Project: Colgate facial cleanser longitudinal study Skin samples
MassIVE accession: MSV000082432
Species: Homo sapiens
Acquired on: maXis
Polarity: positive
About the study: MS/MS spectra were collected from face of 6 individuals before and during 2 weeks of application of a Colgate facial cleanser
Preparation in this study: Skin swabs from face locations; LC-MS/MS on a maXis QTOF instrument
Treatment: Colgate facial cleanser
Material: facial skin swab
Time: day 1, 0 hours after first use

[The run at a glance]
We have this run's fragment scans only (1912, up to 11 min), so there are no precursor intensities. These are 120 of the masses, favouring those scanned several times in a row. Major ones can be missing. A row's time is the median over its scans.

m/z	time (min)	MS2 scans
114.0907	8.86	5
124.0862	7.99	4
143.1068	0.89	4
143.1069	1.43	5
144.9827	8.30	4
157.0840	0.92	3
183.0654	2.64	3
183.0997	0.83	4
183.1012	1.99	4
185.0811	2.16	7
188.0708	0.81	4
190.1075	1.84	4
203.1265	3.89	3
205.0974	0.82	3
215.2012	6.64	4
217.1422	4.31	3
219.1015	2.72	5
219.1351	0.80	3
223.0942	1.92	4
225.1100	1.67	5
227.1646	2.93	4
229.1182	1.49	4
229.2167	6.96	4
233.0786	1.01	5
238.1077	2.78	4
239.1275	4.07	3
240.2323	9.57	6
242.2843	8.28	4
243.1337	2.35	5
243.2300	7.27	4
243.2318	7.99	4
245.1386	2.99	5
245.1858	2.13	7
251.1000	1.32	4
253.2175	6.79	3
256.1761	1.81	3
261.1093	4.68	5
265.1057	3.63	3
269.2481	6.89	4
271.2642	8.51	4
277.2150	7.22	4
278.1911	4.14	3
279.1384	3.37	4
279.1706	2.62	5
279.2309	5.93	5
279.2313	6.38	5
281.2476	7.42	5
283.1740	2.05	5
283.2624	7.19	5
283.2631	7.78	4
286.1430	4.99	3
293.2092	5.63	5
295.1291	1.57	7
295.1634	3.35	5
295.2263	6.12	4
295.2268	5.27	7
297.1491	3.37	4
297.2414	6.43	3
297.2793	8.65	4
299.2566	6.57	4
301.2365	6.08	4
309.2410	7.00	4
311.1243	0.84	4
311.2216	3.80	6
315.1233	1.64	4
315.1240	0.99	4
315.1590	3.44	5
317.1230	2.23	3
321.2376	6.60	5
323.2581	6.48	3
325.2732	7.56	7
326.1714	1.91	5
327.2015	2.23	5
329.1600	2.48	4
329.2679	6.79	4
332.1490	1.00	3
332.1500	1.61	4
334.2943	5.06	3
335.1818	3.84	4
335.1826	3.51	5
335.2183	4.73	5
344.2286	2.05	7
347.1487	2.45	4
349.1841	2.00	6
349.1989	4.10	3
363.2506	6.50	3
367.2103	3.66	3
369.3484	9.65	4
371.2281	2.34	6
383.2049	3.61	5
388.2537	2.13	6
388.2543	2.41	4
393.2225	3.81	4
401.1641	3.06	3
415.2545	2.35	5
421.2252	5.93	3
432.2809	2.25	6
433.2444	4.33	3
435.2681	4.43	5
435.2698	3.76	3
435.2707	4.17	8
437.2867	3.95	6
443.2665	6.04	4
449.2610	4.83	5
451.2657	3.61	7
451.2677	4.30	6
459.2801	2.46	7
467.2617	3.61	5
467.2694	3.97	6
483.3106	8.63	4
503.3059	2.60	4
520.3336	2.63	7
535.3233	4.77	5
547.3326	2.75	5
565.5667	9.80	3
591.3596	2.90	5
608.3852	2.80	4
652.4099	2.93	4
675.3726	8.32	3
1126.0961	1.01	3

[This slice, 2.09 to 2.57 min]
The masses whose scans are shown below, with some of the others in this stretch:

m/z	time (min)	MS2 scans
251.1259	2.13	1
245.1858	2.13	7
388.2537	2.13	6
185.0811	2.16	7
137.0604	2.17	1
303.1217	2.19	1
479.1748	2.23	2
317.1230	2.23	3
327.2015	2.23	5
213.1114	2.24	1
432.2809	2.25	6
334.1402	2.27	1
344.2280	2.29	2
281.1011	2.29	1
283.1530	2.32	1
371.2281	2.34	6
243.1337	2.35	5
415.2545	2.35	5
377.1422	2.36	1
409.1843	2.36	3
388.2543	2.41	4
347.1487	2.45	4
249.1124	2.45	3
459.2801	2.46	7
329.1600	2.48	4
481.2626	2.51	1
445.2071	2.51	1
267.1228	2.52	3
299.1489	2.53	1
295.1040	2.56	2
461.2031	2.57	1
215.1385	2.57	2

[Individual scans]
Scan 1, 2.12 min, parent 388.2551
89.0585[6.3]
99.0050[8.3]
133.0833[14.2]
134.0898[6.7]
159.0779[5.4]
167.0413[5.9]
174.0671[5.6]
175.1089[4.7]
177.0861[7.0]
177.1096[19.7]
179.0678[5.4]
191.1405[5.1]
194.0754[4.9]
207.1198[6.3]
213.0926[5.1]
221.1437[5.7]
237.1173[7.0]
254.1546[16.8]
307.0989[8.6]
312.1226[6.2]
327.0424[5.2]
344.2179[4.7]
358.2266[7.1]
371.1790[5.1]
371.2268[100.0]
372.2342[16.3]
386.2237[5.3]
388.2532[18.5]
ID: Ion formula probably C20H35N3NaO3+. A better scan would help confirm this. (p = 0.79).
Peak formulas, by exact mass:
  99.0050 C2H4NaO3+
  159.0779 C9H12NaO+
  167.0413 C5H8N2NaO3+
  175.1089 C10H16NaO+
  179.0678 C8H12NaO3+
  191.1405 C11H20NaO+
  254.1546 C17H20NO+
  344.2179 C19H31NNaO3+
  371.2268 C20H32N2NaO3+
  388.2532 precursor
Ranked candidates for C20H35N3O3 [M+Na]+:
  0.12 CCOC(=O)N1CCCC(N2CCC(C(=O)NC3(C)CCC3)CC2)CC1
  0.04 C14:0 N-Acyl Histidine, CCCCCCCCCCCCCC(=O)NC(Cc1cnc[nH]1)C(=O)O
  0.84 not listed

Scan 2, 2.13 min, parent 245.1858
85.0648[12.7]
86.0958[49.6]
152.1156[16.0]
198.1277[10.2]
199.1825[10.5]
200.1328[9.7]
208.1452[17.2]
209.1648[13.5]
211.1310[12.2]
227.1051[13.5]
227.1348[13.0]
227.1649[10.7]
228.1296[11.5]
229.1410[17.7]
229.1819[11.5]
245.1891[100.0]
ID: Mass differences fit 2 H2O to 209.1648. By mass alone: 86.0958 C5H12N+. Possible markers: 86.0958 (leucine or isoleucine immonium). No formula scored well. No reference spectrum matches.

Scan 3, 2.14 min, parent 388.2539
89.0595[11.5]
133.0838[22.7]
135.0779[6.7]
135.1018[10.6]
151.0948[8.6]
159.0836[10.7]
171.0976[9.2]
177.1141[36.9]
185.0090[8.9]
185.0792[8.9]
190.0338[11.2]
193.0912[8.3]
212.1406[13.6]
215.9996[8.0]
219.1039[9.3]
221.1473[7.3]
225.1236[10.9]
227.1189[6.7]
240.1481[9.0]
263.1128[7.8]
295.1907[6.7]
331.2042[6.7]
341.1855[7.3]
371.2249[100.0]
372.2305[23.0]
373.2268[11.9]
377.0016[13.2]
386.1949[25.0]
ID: Ion formula probably C20H35N3NaO3+. A better scan would help confirm this.

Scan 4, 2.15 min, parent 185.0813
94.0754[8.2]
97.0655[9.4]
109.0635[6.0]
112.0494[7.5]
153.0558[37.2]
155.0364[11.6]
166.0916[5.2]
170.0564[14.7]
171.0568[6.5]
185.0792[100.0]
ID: Ion C9H13O4+, likely [M+H]+ of C9H12O4; structure open.

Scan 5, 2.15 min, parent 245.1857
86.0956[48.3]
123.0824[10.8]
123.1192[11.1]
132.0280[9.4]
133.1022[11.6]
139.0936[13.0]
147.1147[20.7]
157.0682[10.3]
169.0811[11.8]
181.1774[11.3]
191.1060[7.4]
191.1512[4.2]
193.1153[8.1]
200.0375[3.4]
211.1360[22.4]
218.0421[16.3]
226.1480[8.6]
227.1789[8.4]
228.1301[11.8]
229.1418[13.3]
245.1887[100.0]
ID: By mass alone: 86.0956 C5H12N+. Possible markers: 86.0956 (leucine or isoleucine immonium). No formula scored well. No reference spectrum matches.

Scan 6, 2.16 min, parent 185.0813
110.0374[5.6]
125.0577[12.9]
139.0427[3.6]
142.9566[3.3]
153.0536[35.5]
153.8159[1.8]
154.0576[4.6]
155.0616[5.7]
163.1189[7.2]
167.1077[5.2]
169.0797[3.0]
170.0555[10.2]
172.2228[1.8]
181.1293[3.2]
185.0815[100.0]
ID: The ion is C9H13O4+. A better scan would help confirm this.

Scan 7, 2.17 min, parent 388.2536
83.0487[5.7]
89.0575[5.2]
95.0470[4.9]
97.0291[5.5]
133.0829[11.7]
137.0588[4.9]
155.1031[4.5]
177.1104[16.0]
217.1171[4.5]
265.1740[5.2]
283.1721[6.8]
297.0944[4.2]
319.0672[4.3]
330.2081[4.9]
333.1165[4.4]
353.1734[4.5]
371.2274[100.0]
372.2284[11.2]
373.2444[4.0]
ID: Ion formula probably C20H35N3NaO3+. A better scan would help confirm this. (p = 0.78).
Peak formulas, by exact mass:
  83.0487 C5H7O+
  95.0470 C4H8NaO+
  97.0291 C5H5O2+
  137.0588 C8H9O2+
  155.1031 C7H16NaO2+
  371.2274 C20H32N2NaO3+
Ranked candidates for C20H35N3O3 [M+Na]+:
  0.12 CCOC(=O)N1CCCC(N2CCC(C(=O)NC3(C)CCC3)CC2)CC1
  0.04 C14:0 N-Acyl Histidine, CCCCCCCCCCCCCC(=O)NC(Cc1cnc[nH]1)C(=O)O
  0.84 not listed

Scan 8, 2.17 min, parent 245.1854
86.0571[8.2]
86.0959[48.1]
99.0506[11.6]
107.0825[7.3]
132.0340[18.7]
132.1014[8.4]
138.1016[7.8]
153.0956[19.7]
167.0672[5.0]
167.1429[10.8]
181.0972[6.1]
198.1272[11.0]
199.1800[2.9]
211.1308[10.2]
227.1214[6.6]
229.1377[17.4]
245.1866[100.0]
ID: Ion C12H25N2O3+, likely [M+H]+ of C12H24N2O3; structure open.

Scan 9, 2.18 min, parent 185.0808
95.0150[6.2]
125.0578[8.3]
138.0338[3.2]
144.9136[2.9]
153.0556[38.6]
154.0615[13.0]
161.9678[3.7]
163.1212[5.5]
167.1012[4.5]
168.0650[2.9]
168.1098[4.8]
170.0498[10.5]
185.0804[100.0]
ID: Ion C9H13O4+, likely [M+H]+ of C9H12O4; structure open. A better scan would help confirm this. (p = 0.82).
Peak formulas, by exact mass:
  153.0556 C8H9O3+
  185.0804 precursor
Ranked candidates for C9H12O4 [M+H]+:
  0.29 3,4,5-Trimethoxyphenol, COc1cc(O)cc(OC)c1OC
  0.07 3,5-dimethoxy-4-methylbenzene-1,2-diol, COc1cc(O)c(O)c(OC)c1C
  0.64 not listed

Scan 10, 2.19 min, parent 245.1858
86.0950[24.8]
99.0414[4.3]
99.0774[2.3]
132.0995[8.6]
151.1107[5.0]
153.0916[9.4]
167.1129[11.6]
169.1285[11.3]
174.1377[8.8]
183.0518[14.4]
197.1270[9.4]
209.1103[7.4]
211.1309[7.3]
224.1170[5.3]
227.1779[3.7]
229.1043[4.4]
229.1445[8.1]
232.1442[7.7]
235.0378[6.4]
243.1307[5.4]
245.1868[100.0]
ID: The ion is C12H25N2O3+. A better scan would help confirm this.

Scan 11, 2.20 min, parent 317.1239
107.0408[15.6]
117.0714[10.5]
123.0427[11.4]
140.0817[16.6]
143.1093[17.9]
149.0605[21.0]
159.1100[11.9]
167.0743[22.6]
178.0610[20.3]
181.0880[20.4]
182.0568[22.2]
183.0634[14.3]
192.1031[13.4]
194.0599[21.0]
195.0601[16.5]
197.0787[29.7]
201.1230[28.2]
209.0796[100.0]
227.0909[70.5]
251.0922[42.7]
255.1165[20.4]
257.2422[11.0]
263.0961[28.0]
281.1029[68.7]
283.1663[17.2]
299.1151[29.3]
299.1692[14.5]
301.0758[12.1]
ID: Ion formula probably C14H21O8+. A better scan would help confirm this. (p = 0.80).
Peak formulas, by exact mass:
  123.0427 C7H7O2+
  149.0605 C9H9O2+
  183.0634 C9H11O4+
  209.0796 C11H13O4+
  227.0909 C11H15O5+
  251.0922 C13H15O5+
  281.1029 C14H17O6+

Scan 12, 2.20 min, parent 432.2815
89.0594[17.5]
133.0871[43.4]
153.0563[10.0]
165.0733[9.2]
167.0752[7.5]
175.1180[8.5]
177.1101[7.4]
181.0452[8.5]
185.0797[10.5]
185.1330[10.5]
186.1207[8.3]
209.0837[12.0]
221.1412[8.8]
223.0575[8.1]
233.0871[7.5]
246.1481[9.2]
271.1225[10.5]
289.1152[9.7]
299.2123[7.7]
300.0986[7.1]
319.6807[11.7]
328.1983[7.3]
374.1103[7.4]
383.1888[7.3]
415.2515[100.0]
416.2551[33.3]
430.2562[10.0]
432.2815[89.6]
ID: Likely Nonaethylene glycol, OCCOCCOCCOCCOCCOCCOCCOCCOCCO (C18H38O10, [M+NH4]+). A better scan would help confirm this. (p = 0.76).
Peak formulas, by exact mass:
  89.0594 C4H9O2+
  133.0871 C6H13O3+
  185.0797 C9H13O4+
  185.1330 C14H17+
  328.1983 C13H30NO8+
  415.2515 C18H39O10+
  432.2815 precursor
Ranked candidates for C18H38O10 [M+NH4]+:
  0.76 Nonaethylene glycol, OCCOCCOCCOCCOCCOCCOCCOCCOCCO
  0.24 not listed

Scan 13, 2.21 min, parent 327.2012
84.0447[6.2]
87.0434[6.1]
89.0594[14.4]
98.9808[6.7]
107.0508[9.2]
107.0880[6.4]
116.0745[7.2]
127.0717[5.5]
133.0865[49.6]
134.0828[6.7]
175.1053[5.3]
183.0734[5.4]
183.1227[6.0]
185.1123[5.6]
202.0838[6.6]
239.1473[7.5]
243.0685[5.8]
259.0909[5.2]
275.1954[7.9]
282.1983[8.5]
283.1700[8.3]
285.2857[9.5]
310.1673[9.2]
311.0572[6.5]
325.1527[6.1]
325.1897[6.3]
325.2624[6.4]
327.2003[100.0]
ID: Tentatively heptaethylene glycol, OCCOCCOCCOCCOCCOCCOCCO (C14H30O8, [M+H]+).

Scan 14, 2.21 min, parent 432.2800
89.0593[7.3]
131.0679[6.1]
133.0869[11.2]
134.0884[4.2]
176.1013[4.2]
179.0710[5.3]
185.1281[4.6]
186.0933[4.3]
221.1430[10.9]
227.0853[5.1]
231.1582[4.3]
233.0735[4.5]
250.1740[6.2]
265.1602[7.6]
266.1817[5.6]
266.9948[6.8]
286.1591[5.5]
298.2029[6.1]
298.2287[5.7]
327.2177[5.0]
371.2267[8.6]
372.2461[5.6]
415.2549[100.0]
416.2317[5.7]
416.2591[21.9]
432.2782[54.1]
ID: Ion formula probably C18H42NO10+. This ion alone may not settle the call. (p = 0.84).
Peak formulas, by exact mass:
  89.0593 C4H9O2+
  133.0869 C6H13O3+
  179.0710 C10H11O3+
  231.1582 C12H23O4+
  298.2029 C16H28NO4+
  371.2267 C16H35O9+
  415.2549 C18H39O10+
  432.2782 precursor

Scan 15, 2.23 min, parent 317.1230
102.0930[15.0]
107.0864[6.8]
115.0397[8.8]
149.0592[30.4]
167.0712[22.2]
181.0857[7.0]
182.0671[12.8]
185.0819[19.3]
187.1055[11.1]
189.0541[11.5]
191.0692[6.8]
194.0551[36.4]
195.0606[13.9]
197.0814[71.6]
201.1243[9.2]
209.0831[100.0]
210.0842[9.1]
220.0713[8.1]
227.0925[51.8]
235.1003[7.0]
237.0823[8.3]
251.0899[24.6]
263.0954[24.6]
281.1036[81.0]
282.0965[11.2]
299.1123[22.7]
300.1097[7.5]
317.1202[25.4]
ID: The ion is C14H21O8+. May be an in-source fragment. (p = 1.00).
Peak formulas, by exact mass:
  107.0864 C8H11+
  115.0397 C5H7O3+
  149.0592 C9H9O2+
  167.0712 C9H11O3+
  181.0857 C10H13O3+
  185.0819 C9H13O4+
  189.0541 C11H9O3+
  191.0692 C11H11O3+
  197.0814 C10H13O4+
  227.0925 C11H15O5+
  251.0899 C13H15O5+
  281.1036 C14H17O6+
  299.1123 C14H19O7+
  317.1202 precursor

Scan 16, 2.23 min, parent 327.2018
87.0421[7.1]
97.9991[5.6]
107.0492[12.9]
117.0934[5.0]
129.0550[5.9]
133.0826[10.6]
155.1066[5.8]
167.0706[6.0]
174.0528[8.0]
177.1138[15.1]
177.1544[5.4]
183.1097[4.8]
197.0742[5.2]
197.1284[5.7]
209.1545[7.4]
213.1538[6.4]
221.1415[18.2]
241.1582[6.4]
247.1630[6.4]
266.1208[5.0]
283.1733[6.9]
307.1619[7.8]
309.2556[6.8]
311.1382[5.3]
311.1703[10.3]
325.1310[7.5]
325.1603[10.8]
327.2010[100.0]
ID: The ion is C14H31O8+. A better scan would help confirm this.

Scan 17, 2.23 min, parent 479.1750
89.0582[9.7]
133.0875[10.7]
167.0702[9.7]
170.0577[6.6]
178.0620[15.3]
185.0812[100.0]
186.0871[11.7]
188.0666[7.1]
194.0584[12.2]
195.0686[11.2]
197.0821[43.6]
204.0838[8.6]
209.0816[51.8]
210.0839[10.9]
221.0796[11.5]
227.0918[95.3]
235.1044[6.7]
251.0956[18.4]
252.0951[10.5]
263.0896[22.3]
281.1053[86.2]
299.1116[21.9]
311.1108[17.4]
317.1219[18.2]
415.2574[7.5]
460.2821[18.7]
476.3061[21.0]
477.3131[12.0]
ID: Likely Kelampayoside A, COc1cc(OC2OC(COC3OCC(O)(CO)C3O)C(O)C(O)C2O)cc(OC)c1OC or a close isomer (C20H30O13, [M+H]+). (p = 0.85). Likely class: Organooxygen compounds.
Peak formulas, by exact mass:
  167.0702 C9H11O3+
  185.0812 C9H13O4+
  197.0821 C10H13O4+
  209.0816 C11H13O4+
  221.0796 C12H13O4+
  227.0918 C11H15O5+
  263.0896 C14H15O5+
  299.1116 C14H19O7+
  311.1108 C15H19O7+
  317.1219 C14H21O8+
Ranked candidates for C20H30O13 [M+H]+:
  0.23 Kelampayoside A, COc1cc(OC2OC(COC3OCC(O)(CO)C3O)C(O)C(O)C2O)cc(OC)c1OC
  0.03 COc1cc(OC2OC(COC3OCC(O)C(O)C3O)C(O)C(O)C2O)cc(OC)c1OC
  0.74 not listed

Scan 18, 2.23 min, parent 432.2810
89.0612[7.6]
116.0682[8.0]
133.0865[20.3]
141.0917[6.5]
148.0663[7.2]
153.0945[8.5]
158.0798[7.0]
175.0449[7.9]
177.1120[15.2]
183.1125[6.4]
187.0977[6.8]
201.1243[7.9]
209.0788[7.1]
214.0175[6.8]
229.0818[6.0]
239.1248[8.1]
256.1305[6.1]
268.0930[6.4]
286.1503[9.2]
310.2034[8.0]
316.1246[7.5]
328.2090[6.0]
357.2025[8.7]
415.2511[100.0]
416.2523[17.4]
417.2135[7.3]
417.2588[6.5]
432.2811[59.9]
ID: Ion formula probably C18H42NO10+. This ion alone may not settle the call. (p = 0.57).
Peak formulas, by exact mass:
  133.0865 C6H13O3+
  141.0917 C8H13O2+
  158.0798 C7H12NO3+
  177.1120 C8H17O4+
  187.0977 C9H15O4+
  209.0788 C11H13O4+
  286.1503 C10H24NO8+
  328.2090 C17H30NO5+
  415.2511 C18H39O10+
  432.2811 precursor

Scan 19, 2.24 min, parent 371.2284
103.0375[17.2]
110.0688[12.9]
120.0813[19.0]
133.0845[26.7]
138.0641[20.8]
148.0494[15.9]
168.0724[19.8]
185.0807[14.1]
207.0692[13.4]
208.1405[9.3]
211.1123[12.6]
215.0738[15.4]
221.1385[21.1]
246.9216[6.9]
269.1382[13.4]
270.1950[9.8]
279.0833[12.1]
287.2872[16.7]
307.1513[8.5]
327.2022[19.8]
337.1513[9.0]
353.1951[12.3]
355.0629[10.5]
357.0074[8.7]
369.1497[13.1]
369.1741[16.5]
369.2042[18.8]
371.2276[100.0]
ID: By mass alone: 120.0813 C8H10N+, 103.0375 C4H7O3+. Possible markers: 120.0813 (phenylalanine immonium). No formula scored well. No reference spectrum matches.

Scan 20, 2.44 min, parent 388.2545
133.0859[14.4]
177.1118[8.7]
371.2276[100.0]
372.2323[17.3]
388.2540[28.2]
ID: Likely Octaethylene glycol, OCCOCCOCCOCCOCCOCCOCCOCCO (C16H34O9, [M+NH4]+). (p = 0.89). Likely class: Organooxygen compounds.
Peak formulas, by exact mass:
  133.0859 C6H13O3+
  177.1118 C8H17O4+
  371.2276 C16H35O9+
  388.2540 precursor
Ranked candidates for C16H34O9 [M+NH4]+:
  0.89 Octaethylene glycol, OCCOCCOCCOCCOCCOCCOCCOCCO
  0.11 not listed

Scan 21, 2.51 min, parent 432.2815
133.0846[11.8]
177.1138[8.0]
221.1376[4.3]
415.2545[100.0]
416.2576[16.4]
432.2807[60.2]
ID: Likely Nonaethylene glycol, OCCOCCOCCOCCOCCOCCOCCOCCOCCO (C18H38O10, [M+NH4]+). (p = 0.87). Likely class: Organooxygen compounds.
Peak formulas, by exact mass:
  133.0846 C6H13O3+
  221.1376 C10H21O5+
  415.2545 C18H39O10+
  432.2807 precursor
Ranked candidates for C18H38O10 [M+NH4]+:
  0.87 Nonaethylene glycol, OCCOCCOCCOCCOCCOCCOCCOCCOCCO
  0.13 not listed

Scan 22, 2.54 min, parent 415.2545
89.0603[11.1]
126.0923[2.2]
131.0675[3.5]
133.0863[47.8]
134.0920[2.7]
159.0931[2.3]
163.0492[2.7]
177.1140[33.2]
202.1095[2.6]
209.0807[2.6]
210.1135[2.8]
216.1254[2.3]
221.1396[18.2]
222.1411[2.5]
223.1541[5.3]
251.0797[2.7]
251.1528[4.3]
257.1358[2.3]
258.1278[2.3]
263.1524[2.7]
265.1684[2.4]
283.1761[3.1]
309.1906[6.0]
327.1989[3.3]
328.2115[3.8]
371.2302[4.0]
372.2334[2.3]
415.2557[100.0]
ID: Likely Nonaethylene glycol, OCCOCCOCCOCCOCCOCCOCCOCCOCCO (C18H38O10, [M+H]+). (p = 0.81). Likely class: Organooxygen compounds.
Peak formulas, by exact mass:
  89.0603 C4H9O2+
  133.0863 C6H13O3+
  209.0807 C11H13O4+
  221.1396 C10H21O5+
  223.1541 C10H23O5+
  283.1761 C12H27O7+
  309.1906 C14H29O7+
  327.1989 C14H31O8+
  415.2557 precursor
Ranked candidates for C18H38O10 [M+H]+:
  0.81 Nonaethylene glycol, OCCOCCOCCOCCOCCOCCOCCOCCOCCO
  0.19 not listed

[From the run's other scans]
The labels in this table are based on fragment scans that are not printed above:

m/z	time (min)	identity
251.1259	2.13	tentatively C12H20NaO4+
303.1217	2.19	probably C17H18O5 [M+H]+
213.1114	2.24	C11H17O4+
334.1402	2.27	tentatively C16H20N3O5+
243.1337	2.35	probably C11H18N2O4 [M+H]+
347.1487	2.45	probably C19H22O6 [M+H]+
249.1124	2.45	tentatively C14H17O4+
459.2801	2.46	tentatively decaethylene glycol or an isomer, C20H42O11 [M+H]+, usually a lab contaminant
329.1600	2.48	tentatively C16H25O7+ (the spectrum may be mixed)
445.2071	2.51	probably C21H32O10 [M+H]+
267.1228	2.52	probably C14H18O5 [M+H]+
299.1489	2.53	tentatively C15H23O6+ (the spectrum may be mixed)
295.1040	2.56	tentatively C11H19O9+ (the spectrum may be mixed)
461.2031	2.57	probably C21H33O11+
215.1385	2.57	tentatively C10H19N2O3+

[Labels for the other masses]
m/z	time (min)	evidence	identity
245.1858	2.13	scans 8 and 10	probably C12H24N2O3 [M+H]+
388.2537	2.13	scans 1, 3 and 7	tentatively C20H35N3NaO3+
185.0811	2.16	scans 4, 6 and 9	probably C9H12O4 [M+H]+
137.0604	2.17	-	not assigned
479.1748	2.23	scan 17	likely Kelampayoside A or an isomer, C20H30O13 [M+H]+
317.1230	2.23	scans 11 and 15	tentatively C14H21O8+
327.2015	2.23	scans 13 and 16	tentatively heptaethylene glycol, C14H30O8 [M+H]+, usually a lab contaminant
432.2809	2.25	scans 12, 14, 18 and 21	likely Nonaethylene glycol, C18H38O10 [M+NH4]+, usually a lab contaminant
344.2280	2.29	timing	probably [M+NH4]+ of the molecule that gives 327.2015 (tentatively heptaethylene glycol), usually a lab contaminant
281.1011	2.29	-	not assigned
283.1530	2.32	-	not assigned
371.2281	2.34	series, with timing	probably [M+H]+ of the molecule that gives 388.2543 (likely Octaethylene glycol), usually a lab contaminant
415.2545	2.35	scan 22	likely Nonaethylene glycol, C18H38O10 [M+H]+, usually a lab contaminant
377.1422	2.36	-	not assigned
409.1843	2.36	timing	probably [M+K]+ of the molecule that gives 388.2543 (likely Octaethylene glycol), usually a lab contaminant
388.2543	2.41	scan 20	likely Octaethylene glycol, C16H34O9 [M+NH4]+, usually a lab contaminant
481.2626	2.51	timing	probably [M+Na]+ of the molecule that gives 459.2801 (tentatively decaethylene glycol or an isomer), usually a lab contaminant

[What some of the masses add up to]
- At 2.23 min, 2 masses probably come from one molecule, tentatively heptaethylene glycol (C14H30O8), usually a lab contaminant: 327.2015 [M+H]+ and 344.2280 [M+NH4]+.
- At 2.41 min, 3 masses probably come from one molecule, likely Octaethylene glycol (C16H34O9), usually a lab contaminant: 388.2543 [M+NH4]+, 371.2281 [M+H]+ and 409.1843 [M+K]+.
- At 2.46 min, 2 masses probably come from one molecule, tentatively decaethylene glycol or an isomer (C20H42O11), usually a lab contaminant: 459.2801 [M+H]+ and 481.2626 [M+Na]+.